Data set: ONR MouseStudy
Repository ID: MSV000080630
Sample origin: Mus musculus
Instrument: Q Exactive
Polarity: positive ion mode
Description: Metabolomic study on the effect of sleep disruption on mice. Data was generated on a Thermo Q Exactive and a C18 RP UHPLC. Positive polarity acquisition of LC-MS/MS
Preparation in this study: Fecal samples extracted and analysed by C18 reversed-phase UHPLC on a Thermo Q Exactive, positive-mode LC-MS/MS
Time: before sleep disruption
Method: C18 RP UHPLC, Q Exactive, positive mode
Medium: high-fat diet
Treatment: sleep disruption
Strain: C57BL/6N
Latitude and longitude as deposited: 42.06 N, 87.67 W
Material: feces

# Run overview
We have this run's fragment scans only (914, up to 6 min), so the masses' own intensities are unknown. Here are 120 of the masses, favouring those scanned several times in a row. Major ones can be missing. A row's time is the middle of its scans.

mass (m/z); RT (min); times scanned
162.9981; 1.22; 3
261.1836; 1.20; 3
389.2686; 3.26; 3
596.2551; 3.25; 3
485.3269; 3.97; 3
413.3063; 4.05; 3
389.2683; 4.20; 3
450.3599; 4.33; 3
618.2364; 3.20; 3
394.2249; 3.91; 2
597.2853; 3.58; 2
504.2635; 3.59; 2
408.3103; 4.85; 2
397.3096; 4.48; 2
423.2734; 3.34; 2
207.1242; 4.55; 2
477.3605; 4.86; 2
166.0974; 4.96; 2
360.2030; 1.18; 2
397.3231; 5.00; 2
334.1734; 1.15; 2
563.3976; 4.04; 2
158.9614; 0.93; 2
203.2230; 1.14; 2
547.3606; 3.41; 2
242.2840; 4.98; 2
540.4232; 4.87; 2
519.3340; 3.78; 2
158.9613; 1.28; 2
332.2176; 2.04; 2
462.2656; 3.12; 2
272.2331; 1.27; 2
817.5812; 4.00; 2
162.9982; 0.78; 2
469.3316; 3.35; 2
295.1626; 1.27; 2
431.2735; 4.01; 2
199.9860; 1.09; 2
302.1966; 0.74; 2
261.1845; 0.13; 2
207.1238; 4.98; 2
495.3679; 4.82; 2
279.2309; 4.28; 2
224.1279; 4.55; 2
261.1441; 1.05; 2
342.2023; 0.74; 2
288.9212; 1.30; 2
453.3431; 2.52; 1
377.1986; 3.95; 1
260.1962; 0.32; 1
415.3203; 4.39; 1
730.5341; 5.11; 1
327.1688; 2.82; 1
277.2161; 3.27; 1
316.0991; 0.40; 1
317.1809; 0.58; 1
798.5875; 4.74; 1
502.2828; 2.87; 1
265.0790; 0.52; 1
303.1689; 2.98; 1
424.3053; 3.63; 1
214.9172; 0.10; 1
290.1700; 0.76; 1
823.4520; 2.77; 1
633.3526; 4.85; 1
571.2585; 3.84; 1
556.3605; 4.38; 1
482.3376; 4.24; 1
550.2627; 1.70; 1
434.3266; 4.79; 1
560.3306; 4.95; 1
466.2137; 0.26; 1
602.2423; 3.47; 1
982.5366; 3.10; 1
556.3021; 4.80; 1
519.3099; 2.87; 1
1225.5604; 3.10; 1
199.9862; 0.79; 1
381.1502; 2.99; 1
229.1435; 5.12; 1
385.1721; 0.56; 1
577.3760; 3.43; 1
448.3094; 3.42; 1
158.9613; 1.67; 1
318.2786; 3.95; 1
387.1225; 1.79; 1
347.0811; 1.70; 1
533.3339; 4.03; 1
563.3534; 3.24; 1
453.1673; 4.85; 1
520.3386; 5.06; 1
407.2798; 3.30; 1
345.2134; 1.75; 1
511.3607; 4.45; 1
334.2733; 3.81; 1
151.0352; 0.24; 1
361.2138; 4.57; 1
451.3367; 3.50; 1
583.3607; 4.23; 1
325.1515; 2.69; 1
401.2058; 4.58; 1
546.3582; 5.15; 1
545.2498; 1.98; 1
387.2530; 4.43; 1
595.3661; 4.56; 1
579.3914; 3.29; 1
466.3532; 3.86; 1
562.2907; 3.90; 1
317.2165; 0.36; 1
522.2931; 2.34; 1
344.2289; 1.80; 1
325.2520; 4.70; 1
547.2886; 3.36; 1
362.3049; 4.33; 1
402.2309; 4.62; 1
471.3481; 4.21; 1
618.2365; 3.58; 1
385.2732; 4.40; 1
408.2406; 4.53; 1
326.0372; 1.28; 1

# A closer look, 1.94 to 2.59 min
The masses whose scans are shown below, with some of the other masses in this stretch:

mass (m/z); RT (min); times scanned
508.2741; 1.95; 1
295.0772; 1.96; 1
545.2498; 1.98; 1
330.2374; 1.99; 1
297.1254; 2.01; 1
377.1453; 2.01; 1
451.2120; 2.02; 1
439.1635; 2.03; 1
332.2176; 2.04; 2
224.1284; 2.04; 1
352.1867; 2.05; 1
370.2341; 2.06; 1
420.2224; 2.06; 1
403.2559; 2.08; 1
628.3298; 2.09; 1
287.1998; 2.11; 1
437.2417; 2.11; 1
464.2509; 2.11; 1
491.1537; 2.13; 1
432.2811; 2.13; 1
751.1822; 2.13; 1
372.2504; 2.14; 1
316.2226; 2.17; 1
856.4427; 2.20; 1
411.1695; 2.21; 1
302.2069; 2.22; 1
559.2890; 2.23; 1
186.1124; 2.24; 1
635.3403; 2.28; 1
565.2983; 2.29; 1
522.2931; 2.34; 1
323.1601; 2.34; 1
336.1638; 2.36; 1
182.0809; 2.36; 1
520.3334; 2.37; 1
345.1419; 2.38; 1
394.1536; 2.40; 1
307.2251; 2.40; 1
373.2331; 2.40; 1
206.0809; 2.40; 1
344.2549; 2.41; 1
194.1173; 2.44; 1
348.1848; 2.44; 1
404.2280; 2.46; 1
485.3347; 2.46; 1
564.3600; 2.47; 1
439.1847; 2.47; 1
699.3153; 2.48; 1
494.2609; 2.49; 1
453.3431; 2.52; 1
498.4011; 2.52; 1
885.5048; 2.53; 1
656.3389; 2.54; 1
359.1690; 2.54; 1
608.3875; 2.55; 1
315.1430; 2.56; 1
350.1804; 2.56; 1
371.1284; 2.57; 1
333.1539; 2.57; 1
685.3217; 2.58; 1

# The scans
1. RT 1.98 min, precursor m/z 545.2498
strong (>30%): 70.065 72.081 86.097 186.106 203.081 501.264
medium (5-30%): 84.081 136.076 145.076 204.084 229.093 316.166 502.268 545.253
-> Low-mass fragments fit 145.076 C9H9N2+, 86.097 C5H12N+, 84.081 C5H10N+, 72.081 C4H10N+, 70.065 C4H8N+. Formula: undetermined. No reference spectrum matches.

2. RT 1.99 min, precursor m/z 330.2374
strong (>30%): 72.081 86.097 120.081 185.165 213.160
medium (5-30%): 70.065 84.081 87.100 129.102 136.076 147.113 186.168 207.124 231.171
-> Fragment formulas: 185.165 C10H21N2O+, 86.097 C5H12N+, 72.081 C4H10N+. C16H32N3O4+; most likely C16H31N3O4 as [M+H]+. No structure assigned. Confidence 0.98.
Ranked candidates for C16H31N3O4 [M+H]+: Leu-Val-Val, CC(C)CC(N)C(=O)NC(C(=O)NC(C(=O)O)C(C)C)C(C)C: 0.11 | Ile-Val-Val, CCC(C)C(N)C(=O)NC(C(=O)NC(C(=O)O)C(C)C)C(C)C: 0.05 | Val-Ile-Val, CCC(C)C(NC(=O)C(N)C(C)C)C(=O)NC(C(=O)O)C(C)C: 0.05 | Val-Leu-Val, CC(C)CC(NC(=O)C(N)C(C)C)C(=O)NC(C(=O)O)C(C)C: 0.03 | other: 0.76

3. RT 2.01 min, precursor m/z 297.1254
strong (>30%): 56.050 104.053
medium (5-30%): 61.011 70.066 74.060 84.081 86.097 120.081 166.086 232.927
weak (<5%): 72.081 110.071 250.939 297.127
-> H-Met-Phe-OH, C14H20N2O3S, [M+H]+, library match (level 2). SMILES CSCCC(N)C(=O)NC(Cc1ccccc1)C(=O)O

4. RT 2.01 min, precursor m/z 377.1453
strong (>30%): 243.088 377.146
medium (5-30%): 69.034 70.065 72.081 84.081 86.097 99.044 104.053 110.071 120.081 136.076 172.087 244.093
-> Assigned product ions: 120.081 C8H10N+, 99.044 C5H7O2+, 86.097 C5H12N+, 72.081 C4H10N+, 70.065 C4H8N+, 69.034 C4H5O+. Likely Riboflavin, Cc1cc2nc3c(=O)[nH]c(=O)nc-3n(CC(O)C(O)C(O)CO)c2cc1C (C17H20N4O6, [M+H]+). Confidence 0.87. Class: Pteridines and derivatives.
Ranked candidates for C17H20N4O6 [M+H]+: Riboflavin, Cc1cc2nc3c(=O)[nH]c(=O)nc-3n(CC(O)C(O)C(O)CO)c2cc1C: 0.87 | other: 0.13

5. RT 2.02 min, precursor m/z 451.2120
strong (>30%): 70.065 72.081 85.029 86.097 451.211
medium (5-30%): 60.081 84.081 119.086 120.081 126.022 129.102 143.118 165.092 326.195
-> Low-mass fragments fit 120.081 C8H10N+, 86.097 C5H12N+, 85.029 C4H5O2+, 72.081 C4H10N+, 70.065 C4H8N+. Formula: undetermined. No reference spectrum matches.

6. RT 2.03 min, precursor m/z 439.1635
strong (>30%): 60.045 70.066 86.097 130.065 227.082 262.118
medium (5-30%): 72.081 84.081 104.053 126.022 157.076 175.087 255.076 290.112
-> Low-mass fragments fit 130.065 C9H8N+, 86.097 C5H12N+, 72.081 C4H10N+, 70.066 C4H8N+, 60.045 C2H6NO+. Tentative formulas, best first: C19H27N4O6S+ 0.09. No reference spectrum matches.

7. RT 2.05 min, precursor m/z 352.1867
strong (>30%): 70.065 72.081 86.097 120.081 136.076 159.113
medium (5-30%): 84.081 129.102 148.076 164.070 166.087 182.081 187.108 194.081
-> Peaks explained: 159.113 C7H15N2O2+, 136.076 C8H10NO+, 86.097 C5H12N+, 72.081 C4H10N+. Tentatively Val-Ser-Phe, CC(C)C(N)C(=O)NC(CO)C(=O)NC(Cc1ccccc1)C(=O)O or a related isomer (C17H25N3O5, [M+H]+). Confidence 0.65.

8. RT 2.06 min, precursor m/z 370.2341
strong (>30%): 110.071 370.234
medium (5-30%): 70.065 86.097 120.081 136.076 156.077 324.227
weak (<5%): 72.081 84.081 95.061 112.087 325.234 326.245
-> Losses from the precursor: CH2O2 to 324.227. Assigned product ions: 324.227 C17H30N3O3+, 156.077 C6H10N3O2+, 110.071 C5H8N3+. Ion formula probably C18H32N3O5+. Confidence 0.84.

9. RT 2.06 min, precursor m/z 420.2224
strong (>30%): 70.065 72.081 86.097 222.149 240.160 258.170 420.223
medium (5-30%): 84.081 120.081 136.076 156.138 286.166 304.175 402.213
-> Losses from the precursor: H2O to 402.213, C6H10O5 to 258.170, C6H12O6 to 240.160. Low-mass fragments fit 120.081 C8H10N+, 86.097 C5H12N+, 84.081 C5H10N+, 72.081 C4H10N+, 70.065 C4H8N+. Formula: undetermined. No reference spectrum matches.

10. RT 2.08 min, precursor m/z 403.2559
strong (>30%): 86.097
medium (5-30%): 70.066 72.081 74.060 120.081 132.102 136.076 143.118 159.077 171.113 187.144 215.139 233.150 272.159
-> Assigned ions: 215.139 C10H19N2O3+, 86.097 C5H12N+, 72.081 C4H10N+, 70.066 C4H8N+. C18H35N4O6+; most likely C18H34N4O6 as [M+H]+. No structure assigned. Confidence 0.97.

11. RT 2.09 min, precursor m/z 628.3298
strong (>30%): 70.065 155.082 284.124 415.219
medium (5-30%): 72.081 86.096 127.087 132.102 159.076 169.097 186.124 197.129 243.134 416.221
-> Fragment formulas: 415.219 C18H31N4O7+, 155.082 C7H11N2O2+, 70.065 C4H8N+. C27H46N7O10+; most likely C27H45N7O10 as [M+H]+. No structure assigned. Confidence 0.92.

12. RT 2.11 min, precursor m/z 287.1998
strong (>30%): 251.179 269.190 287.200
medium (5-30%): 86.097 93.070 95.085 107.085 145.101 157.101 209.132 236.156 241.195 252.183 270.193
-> Losses from the precursor: H2O to 269.190, 2 H2O to 251.179, CH2O2 to 241.195. Low-mass fragments fit 157.101 C12H13+, 145.101 C11H13+, 107.085 C8H11+, 95.085 C7H11+, 86.097 C5H12N+. Formula: undetermined. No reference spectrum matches.

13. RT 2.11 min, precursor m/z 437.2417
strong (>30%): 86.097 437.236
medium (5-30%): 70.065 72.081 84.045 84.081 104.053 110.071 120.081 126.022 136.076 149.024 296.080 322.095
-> Ion formula probably C21H33N4O6+. A better scan would help confirm this. Confidence 0.61.

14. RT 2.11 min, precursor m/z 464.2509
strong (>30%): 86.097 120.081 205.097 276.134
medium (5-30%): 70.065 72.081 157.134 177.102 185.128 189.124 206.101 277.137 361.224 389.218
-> C22H34N5O6+; most likely C22H33N5O6 as [M+H]+. No structure assigned. Confidence 0.95.
Ranked candidates for C22H33N5O6 [M+H]+: CCC(C)C(NC(=O)C(C)NC(=O)CNC(=O)C(N)Cc1ccccc1)C(=O)NCC(=O)O (in silico): 0.16 | other: 0.84

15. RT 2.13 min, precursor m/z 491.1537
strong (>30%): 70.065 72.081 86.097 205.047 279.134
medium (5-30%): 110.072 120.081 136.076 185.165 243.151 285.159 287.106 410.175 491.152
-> Low-mass fragments fit 120.081 C8H10N+, 86.097 C5H12N+, 72.081 C4H10N+, 70.065 C4H8N+. Formula: undetermined. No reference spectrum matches.

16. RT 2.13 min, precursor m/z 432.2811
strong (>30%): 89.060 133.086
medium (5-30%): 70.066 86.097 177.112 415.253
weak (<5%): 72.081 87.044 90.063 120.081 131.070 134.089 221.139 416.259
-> Losses from the precursor: NH3 to 415.253. Likely Nonaethylene glycol, OCCOCCOCCOCCOCCOCCOCCOCCOCCO (C18H38O10, [M+NH4]+). Confidence 0.86.
Ranked candidates for C18H38O10 [M+NH4]+: Nonaethylene glycol, OCCOCCOCCOCCOCCOCCOCCOCCOCCO: 0.86 | other: 0.14

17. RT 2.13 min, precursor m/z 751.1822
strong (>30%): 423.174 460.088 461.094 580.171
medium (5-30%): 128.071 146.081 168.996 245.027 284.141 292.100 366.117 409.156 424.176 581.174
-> Fragment formulas: 292.100 C15H18NO3S+, 168.996 C7H5O3S+, 146.081 C6H12NO3+, 128.071 C6H10NO2+. C37H39N2O9S3+; most likely C37H38N2O9S3 as [M+H]+. No structure assigned. Confidence 0.81.
Ranked candidates for C37H38N2O9S3 [M+H]+: CCN(Cc1cccc(S(=O)(=O)O)c1)c1ccc(C(c2ccc(N(CC)Cc3cccc(S(=O)(=O)O)c3)cc2)c2ccccc2S(=O)(=O)O)cc1: 0.45 | CCN(Cc1ccccc1S(=O)(=O)O)c1ccc(C(c2ccc(N(CC)Cc3ccccc3S(=O)(=O)O)cc2)c2ccccc2S(=O)(=O)O)cc1: 0.15 | CCN(Cc1cccc(S(=O)(=O)O)c1)c1ccc(C(c2ccc(N(CC)Cc3cccc(S(=O)(=O)O)c3)cc2)c2ccc(S(=O)(=O)O)cc2)cc1: 0.08 | CCN(Cc1ccc(S(=O)(=O)O)cc1)c1ccc(C(c2ccc(N(CC)Cc3ccc(S(=O)(=O)O)cc3)cc2)c2ccccc2S(=O)(=O)O)cc1: 0.06 | other: 0.26

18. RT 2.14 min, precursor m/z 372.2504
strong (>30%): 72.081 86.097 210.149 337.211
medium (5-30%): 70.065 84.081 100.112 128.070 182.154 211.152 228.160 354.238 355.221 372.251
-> Losses from the precursor: H2O to 354.238. Tentative formulas, best first: C18H34N3O5+ 0.90. If right, neutral C18H33N3O5, [M+H]+. If C18H34N3O5+: fragment formulas: 337.211 C18H29N2O4+, 210.149 C12H20NO2+, 182.154 C11H20NO+, 86.097 C5H12N+, 72.081 C4H10N+, 70.065 C4H8N+. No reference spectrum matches.

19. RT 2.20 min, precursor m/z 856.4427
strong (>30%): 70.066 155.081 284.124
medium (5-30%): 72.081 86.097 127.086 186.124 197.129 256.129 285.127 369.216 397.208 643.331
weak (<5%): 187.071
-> Assigned ions: 186.124 C8H16N3O2+, 155.081 C7H11N2O2+, 72.081 C4H10N+, 70.066 C4H8N+. C37H62N9O14+; most likely C37H61N9O14 as [M+H]+. No structure assigned. Confidence 0.95.

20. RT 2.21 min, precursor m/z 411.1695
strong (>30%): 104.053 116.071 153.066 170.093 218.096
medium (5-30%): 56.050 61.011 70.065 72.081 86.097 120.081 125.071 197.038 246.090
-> Fragments: 170.093 C7H12N3O2+, 153.066 C7H9N2O2+, 104.053 C4H10NS+. Likely Asn-Met-Phe, CSCCC(NC(=O)C(N)CC(N)=O)C(=O)NC(Cc1ccccc1)C(=O)O or a close isomer (C18H26N4O5S, [M+H]+). Confidence 0.77.

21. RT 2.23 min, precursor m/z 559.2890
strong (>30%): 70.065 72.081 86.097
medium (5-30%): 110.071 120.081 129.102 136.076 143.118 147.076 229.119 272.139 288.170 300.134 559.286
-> Low-mass fragments fit 143.118 C7H15N2O+, 120.081 C8H10N+, 86.097 C5H12N+, 72.081 C4H10N+, 70.065 C4H8N+. Formula: undetermined. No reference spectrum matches.

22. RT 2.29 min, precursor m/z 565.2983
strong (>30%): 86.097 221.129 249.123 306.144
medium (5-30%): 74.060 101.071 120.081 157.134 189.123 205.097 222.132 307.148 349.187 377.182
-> Peaks explained: 221.129 C12H17N2O2+, 86.097 C5H12N+. C26H41N6O8+; most likely C26H40N6O8 as [M+H]+. No structure assigned. Confidence 0.94. Class: Polypeptides.

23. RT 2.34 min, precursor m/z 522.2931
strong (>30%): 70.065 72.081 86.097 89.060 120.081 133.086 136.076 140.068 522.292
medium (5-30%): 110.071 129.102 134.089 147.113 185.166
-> Low-mass fragments fit 120.081 C8H10N+, 89.060 C4H9O2+, 86.097 C5H12N+, 72.081 C4H10N+, 70.065 C4H8N+. Formula: undetermined. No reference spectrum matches.

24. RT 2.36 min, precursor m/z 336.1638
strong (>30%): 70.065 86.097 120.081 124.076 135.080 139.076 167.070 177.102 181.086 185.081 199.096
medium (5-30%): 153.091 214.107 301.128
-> Fragment formulas: 199.096 C10H15O4+, 185.081 C9H13O4+, 181.086 C10H13O3+, 167.070 C9H11O3+. The ion is C14H26NO8+. Confidence 0.98.

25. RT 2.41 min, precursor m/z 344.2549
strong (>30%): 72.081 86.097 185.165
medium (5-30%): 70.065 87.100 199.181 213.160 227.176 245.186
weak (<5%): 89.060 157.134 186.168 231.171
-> Assigned product ions: 227.176 C12H23N2O2+, 213.160 C11H21N2O2+, 199.181 C11H23N2O+, 185.165 C10H21N2O+, 86.097 C5H12N+, 72.081 C4H10N+. C17H34N3O4+; most likely C17H33N3O4 as [M+H]+. No structure assigned. Confidence 0.99.
Ranked candidates for C17H33N3O4 [M+H]+: Val-Ile-Ile, CCC(C)C(NC(=O)C(NC(=O)C(N)C(C)C)C(C)CC)C(=O)O: 0.06 | Val-Ile-Leu, CCC(C)C(NC(=O)C(N)C(C)C)C(=O)NC(CC(C)C)C(=O)O: 0.04 | Val-Leu-Ile, CCC(C)C(NC(=O)C(CC(C)C)NC(=O)C(N)C(C)C)C(=O)O: 0.03 | other: 0.87

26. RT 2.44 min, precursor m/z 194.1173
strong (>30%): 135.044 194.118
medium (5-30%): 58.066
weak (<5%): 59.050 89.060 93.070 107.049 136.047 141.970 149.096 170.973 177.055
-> Losses from the precursor: C3H9N to 135.044. [M]+ of C11H16NO2; best candidate, uncertain: (4-carboxyphenyl)methyl-trimethylazanium, C[N+](C)(C)Cc1ccc(C(=O)O)cc1. Confidence 0.55.
Ranked candidates for C11H16NO2 [M]+: (4-carboxyphenyl)methyl-trimethylazanium, C[N+](C)(C)Cc1ccc(C(=O)O)cc1: 0.55 | (3-carboxyphenyl)methyl-trimethylazanium, C[N+](C)(C)Cc1cccc(C(=O)O)c1: 0.06 | other: 0.39

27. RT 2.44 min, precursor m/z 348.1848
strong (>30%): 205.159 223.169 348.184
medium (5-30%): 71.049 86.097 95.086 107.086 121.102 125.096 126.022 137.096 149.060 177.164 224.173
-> Fragment formulas: 223.169 C14H23O2+, 205.159 C14H21O+, 137.096 C9H13O+, 107.086 C8H11+. C16H30NO5S+; most likely C16H29NO5S as [M+H]+. No structure assigned. Confidence 0.76.

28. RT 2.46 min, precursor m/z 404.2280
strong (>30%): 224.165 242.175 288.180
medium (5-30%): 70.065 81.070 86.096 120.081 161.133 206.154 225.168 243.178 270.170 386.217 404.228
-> Losses from the precursor: C6H10O5 to 242.175, C6H12O6 to 224.165. Fragments: 288.180 C14H26NO5+, 242.175 C13H24NO3+, 224.165 C13H22NO2+. C19H34NO8+; most likely C19H33NO8 as [M+H]+. No structure assigned. Confidence 0.84.

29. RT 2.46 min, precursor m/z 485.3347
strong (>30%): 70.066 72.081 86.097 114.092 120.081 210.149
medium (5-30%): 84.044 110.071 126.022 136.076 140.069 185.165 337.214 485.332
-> Low-mass fragments fit 120.081 C8H10N+, 86.097 C5H12N+, 84.044 C4H6NO+, 72.081 C4H10N+, 70.066 C4H8N+. Tentative formulas, best first: C24H45N4O6+ 0.21. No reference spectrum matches.

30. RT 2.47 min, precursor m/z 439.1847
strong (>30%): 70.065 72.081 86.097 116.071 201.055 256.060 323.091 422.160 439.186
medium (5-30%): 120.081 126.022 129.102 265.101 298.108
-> Losses from the precursor: NH3 to 422.160. Tentative formulas, best first: C24H27N2O6+ 0.54; C16H31N4O8S+ 0.25; C22H28N2NaO6+ 0.16. If C24H27N2O6+: assigned ions: 422.160 C24H24NO6+, 323.091 C19H15O5+, 201.055 C12H9O3+, 116.071 C5H10NO2+, 86.097 C5H12N+, 72.081 C4H10N+. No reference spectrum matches.

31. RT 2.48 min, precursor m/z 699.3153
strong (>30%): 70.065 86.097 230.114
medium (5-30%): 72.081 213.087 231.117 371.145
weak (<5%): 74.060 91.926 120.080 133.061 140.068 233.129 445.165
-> Low-mass fragments fit 86.097 C5H12N+, 72.081 C4H10N+, 70.065 C4H8N+. Formula: undetermined. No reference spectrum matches.

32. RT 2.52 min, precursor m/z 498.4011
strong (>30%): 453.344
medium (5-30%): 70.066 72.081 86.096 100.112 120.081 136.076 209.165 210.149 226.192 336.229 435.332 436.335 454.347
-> Losses from the precursor: C2H7N to 453.344. Ion formula probably C25H56NO8+. This spectrum alone may not be enough to confirm it. Confidence 0.53.

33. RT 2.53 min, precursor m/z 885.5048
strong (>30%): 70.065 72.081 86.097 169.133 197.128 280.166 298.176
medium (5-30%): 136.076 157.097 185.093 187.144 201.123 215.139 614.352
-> Low-mass fragments fit 86.097 C5H12N+, 72.081 C4H10N+, 70.065 C4H8N+. Formula: undetermined. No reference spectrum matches.

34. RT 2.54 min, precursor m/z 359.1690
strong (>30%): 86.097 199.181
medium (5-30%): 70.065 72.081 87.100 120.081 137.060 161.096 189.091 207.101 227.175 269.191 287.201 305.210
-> Low-mass fragments fit 120.081 C8H10N+, 86.097 C5H12N+, 72.081 C4H10N+, 70.065 C4H8N+. Formula: undetermined. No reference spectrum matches.

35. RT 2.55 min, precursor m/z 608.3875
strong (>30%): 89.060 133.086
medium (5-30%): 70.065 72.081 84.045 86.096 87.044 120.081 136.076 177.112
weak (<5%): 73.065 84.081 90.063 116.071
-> Fragments: 177.112 C8H17O4+, 133.086 C6H13O3+, 89.060 C4H9O2+. Ion formula probably C26H58NO14+. Confidence 0.78.

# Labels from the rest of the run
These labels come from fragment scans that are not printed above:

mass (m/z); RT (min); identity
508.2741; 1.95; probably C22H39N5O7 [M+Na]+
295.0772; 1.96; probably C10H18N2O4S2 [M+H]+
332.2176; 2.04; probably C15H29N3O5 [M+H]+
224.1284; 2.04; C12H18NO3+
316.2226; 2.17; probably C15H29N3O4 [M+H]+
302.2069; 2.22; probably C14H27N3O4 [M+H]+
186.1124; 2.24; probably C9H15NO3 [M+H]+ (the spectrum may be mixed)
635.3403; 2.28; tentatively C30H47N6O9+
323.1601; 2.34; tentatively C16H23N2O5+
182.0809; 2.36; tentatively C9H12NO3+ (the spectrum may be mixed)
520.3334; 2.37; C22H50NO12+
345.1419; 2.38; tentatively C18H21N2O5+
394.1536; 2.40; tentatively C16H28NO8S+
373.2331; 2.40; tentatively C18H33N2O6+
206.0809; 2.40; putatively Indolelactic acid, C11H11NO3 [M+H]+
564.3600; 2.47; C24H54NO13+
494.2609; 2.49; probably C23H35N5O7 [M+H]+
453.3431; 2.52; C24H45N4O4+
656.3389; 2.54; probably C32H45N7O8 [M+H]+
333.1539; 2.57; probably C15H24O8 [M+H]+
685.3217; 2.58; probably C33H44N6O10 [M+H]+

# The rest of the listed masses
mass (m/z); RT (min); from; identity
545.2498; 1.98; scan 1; no label
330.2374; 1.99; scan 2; probably C16H31N3O4 [M+H]+
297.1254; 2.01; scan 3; putatively H-Met-Phe-OH, C14H20N2O3S [M+H]+
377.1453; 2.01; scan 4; likely Riboflavin, C17H20N4O6 [M+H]+
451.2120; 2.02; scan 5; no label
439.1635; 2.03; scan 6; no label
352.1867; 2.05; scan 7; tentatively Val-Ser-Phe or an isomer, C17H25N3O5 [M+H]+
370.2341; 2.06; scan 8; tentatively C18H32N3O5+
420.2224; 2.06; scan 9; no label
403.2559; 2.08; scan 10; probably C18H34N4O6 [M+H]+
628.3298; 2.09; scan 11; probably C27H45N7O10 [M+H]+
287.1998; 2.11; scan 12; no label
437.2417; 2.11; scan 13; tentatively C21H33N4O6+
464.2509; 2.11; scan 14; probably C22H33N5O6 [M+H]+
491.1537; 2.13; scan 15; no label
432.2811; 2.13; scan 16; likely Nonaethylene glycol, C18H38O10 [M+NH4]+, usually a lab contaminant
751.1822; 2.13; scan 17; probably C37H38N2O9S3 [M+H]+
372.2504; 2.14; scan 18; no label
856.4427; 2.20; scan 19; probably C37H61N9O14 [M+H]+
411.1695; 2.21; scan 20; likely Asn-Met-Phe or an isomer, C18H26N4O5S [M+H]+
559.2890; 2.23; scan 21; no label
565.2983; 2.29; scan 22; probably C26H40N6O8 [M+H]+
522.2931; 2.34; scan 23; no label
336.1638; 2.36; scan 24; C14H26NO8+
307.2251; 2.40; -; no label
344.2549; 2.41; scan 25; probably C17H33N3O4 [M+H]+
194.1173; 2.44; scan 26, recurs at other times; tentatively (4-carboxyphenyl)methyl-trimethylazanium, C11H16NO2 [M]+, usually a lab contaminant (perhaps background, or a peak's tail)
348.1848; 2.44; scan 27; probably C16H29NO5S [M+H]+
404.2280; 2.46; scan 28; probably C19H33NO8 [M+H]+
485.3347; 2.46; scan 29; no label
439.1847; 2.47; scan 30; no label
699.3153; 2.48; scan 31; no label
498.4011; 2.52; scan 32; tentatively C25H56NO8+
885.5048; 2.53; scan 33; no label
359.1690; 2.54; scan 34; no label
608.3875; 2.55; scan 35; tentatively C26H58NO14+
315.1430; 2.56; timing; probably [M+H-H2O]+ of the molecule that gives 333.1539 (C15H24O8)
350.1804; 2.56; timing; probably [M+NH4]+ of the molecule that gives 333.1539 (C15H24O8)
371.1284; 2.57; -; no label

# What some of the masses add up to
- At 2.57 min, 3 masses probably come from one molecule, C15H24O8: 333.1539 [M+H]+, 350.1804 [M+NH4]+ and 315.1430 [M+H-H2O]+.